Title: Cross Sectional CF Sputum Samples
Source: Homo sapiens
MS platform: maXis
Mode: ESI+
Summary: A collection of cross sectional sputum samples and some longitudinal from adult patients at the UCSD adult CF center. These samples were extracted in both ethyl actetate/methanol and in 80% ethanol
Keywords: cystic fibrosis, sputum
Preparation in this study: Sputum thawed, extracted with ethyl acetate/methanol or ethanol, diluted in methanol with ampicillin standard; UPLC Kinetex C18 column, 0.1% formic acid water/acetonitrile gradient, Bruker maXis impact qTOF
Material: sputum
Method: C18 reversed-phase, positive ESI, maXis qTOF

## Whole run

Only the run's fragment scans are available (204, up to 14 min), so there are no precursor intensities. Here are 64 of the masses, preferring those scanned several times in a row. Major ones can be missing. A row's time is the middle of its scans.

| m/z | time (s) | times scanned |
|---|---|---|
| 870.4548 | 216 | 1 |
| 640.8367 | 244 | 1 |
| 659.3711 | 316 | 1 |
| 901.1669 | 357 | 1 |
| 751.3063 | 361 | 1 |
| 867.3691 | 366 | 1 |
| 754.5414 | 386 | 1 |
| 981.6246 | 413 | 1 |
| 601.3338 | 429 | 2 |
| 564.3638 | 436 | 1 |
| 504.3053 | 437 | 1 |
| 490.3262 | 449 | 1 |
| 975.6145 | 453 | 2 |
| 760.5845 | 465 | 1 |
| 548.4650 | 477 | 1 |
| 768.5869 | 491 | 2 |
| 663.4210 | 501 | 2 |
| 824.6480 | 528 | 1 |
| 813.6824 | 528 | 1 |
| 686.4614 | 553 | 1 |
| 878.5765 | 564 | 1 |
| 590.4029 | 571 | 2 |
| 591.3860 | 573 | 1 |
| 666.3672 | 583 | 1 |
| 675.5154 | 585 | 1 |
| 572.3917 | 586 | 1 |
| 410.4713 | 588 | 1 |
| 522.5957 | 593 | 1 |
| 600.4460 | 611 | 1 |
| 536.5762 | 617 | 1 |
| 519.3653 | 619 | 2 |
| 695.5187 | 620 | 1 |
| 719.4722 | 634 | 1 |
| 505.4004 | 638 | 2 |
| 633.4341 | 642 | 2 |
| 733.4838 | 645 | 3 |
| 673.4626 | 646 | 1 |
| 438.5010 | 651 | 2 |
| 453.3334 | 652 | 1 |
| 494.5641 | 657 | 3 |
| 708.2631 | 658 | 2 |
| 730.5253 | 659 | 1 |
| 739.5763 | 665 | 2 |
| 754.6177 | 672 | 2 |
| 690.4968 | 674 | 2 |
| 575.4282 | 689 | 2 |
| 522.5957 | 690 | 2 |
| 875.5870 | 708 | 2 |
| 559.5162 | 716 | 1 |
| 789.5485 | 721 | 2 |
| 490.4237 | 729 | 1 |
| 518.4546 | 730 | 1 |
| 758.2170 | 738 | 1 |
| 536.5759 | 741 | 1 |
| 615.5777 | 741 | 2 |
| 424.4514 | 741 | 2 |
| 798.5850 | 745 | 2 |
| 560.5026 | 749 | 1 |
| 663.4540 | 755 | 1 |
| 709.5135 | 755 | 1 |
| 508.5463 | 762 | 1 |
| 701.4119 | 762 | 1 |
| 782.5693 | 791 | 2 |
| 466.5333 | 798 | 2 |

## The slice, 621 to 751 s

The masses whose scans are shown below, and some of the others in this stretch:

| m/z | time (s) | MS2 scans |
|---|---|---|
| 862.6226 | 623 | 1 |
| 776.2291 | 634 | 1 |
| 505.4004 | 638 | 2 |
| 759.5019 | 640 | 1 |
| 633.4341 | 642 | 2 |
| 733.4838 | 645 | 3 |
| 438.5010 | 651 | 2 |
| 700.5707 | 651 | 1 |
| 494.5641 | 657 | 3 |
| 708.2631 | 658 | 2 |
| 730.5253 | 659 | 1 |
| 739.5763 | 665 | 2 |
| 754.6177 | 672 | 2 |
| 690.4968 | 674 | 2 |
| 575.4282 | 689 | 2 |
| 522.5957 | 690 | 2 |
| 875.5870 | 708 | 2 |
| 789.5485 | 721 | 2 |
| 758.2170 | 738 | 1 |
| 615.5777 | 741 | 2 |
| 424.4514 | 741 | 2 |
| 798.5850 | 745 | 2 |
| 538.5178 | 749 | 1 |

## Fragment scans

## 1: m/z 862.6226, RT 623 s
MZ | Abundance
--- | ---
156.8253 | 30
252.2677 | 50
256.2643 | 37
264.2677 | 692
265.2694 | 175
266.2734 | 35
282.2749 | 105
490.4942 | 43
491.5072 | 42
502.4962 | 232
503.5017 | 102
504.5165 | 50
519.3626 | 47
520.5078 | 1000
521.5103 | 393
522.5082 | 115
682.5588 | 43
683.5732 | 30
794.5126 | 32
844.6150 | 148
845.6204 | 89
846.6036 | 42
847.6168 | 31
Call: Lipid Hex2Cer 18:1;O2/16:0 (C46H87NO13, [M+H]+), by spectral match. (dihexosylceramide).
Peak assignments:
  m/z 844.6150 C46H86NO12+ (loss of H2O)
  m/z 682.5588 C40H76NO7+
  m/z 520.5078 C34H66NO2+
  m/z 504.5165 C34H66NO+
  m/z 502.4962 C34H64NO+
  m/z 264.2677 C18H34N+
  m/z 256.2643 C16H34NO+
  m/z 252.2677 C17H34N+

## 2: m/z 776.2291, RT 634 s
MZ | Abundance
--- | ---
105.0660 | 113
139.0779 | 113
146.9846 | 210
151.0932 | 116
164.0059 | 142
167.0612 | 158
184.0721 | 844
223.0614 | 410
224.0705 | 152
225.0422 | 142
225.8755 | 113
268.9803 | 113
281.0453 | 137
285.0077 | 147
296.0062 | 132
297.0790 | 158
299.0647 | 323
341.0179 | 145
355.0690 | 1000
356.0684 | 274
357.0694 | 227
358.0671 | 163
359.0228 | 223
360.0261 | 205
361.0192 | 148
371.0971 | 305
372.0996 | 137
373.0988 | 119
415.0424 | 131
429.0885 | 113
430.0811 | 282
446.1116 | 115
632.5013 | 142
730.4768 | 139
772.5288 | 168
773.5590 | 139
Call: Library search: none. Formula: undetermined.

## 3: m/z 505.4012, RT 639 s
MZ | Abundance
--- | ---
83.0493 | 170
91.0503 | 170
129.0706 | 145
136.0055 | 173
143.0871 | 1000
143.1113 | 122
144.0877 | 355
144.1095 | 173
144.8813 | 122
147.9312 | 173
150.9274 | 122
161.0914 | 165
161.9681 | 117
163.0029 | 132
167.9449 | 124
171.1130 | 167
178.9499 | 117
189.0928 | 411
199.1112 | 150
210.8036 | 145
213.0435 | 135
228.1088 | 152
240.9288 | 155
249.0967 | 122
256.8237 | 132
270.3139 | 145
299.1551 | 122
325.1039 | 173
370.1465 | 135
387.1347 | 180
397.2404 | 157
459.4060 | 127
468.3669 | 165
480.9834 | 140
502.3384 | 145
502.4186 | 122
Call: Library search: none. Formula: undetermined. Small ions: 161.0914 C6H13N2O3+, 129.0706 C10H9+.

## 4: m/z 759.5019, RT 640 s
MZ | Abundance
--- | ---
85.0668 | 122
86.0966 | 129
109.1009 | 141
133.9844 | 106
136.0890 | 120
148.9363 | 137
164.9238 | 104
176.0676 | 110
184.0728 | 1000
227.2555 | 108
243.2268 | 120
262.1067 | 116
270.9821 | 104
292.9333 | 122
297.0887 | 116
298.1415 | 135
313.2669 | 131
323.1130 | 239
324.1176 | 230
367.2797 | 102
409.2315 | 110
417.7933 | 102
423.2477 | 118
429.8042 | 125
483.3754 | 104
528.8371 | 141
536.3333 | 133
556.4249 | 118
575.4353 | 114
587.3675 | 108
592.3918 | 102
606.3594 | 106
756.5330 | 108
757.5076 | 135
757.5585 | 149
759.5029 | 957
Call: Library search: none. Formula: undetermined. Neutral losses: C8H13NO5 to 556.4249. Small ions: 109.1009 C8H13+, 86.0966 C5H12N+.

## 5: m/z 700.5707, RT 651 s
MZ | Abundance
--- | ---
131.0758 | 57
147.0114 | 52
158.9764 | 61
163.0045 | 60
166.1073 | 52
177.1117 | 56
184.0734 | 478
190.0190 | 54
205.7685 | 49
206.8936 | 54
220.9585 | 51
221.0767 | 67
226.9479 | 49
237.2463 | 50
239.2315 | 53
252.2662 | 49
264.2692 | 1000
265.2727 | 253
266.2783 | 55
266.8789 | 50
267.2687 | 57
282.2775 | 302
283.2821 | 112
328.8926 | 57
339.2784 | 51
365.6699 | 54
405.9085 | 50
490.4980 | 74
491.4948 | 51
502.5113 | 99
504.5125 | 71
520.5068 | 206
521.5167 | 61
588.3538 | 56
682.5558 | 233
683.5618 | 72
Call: hexosylceramide; HexCer 18:1;O2/16:0; C40H77NO8; [M+H]+.
Peak assignments:
  m/z 520.5068 C34H66NO2+
  m/z 504.5125 C34H66NO+
  m/z 490.4980 C33H64NO+
  m/z 282.2775 C18H36NO+
  m/z 267.2687 C18H35O+
  m/z 264.2692 C18H34N+
  m/z 166.1073 C6H16NO4+

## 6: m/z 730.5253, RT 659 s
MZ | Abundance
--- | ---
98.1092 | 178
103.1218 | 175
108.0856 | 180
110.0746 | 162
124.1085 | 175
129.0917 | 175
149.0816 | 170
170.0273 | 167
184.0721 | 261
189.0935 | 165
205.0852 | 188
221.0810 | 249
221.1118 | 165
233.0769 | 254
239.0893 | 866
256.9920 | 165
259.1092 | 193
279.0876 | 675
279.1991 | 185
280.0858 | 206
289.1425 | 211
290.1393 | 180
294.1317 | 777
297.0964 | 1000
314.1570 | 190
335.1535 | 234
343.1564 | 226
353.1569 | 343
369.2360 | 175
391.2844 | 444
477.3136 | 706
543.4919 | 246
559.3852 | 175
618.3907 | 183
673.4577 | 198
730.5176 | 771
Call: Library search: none. Formula: undetermined. Small ions: 129.0917 C7H13O2+, 103.1218 C5H15N2+.

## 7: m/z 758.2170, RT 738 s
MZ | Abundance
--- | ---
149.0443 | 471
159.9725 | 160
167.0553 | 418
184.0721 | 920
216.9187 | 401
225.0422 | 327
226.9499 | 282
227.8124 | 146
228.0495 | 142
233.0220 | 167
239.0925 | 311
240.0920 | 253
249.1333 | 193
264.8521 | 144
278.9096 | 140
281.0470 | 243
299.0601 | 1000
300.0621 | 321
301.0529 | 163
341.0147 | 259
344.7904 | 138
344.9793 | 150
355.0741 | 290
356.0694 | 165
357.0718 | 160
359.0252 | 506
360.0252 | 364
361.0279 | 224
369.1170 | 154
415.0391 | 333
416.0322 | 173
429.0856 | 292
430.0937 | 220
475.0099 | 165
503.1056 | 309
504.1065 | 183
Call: Reads as siloxane background ion. Estimated probability 0.95.

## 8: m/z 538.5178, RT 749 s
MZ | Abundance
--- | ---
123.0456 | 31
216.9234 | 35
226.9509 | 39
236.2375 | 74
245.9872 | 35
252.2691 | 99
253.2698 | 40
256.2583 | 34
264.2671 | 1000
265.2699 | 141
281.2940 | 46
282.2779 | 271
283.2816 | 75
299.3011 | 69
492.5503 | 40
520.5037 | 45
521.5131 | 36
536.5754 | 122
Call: Lipid: Cer 18:1;O2/16:0 (C34H67NO3, [M+H]+).
Peak assignments:
  m/z 282.2779 C18H36NO+
  m/z 264.2671 C18H34N+
  m/z 252.2691 C17H34N+
  m/z 236.2375 C16H30N+

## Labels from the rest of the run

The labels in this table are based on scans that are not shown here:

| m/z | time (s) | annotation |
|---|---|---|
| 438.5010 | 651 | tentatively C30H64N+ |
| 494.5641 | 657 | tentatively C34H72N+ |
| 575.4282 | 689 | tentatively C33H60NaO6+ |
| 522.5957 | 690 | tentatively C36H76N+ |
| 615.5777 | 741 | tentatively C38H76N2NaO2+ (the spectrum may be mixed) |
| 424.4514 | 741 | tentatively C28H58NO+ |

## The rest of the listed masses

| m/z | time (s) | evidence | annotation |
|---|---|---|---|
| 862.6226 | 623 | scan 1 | putatively Hex2Cer 18:1;O2/16:0, C46H87NO13 [M+H]+ |
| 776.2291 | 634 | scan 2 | unknown |
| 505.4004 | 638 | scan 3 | unknown |
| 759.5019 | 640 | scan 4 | unknown |
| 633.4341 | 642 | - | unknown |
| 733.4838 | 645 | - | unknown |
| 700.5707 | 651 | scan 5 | HexCer 18:1;O2/16:0, C40H77NO8 [M+H]+ |
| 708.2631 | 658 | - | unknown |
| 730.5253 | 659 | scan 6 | unknown |
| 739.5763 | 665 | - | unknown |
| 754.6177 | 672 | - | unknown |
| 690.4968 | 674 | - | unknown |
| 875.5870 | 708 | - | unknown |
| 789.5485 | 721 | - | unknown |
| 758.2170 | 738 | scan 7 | probably a siloxane background ion |
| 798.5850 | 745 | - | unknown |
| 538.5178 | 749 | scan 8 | Cer 18:1;O2/16:0, C34H67NO3 [M+H]+ |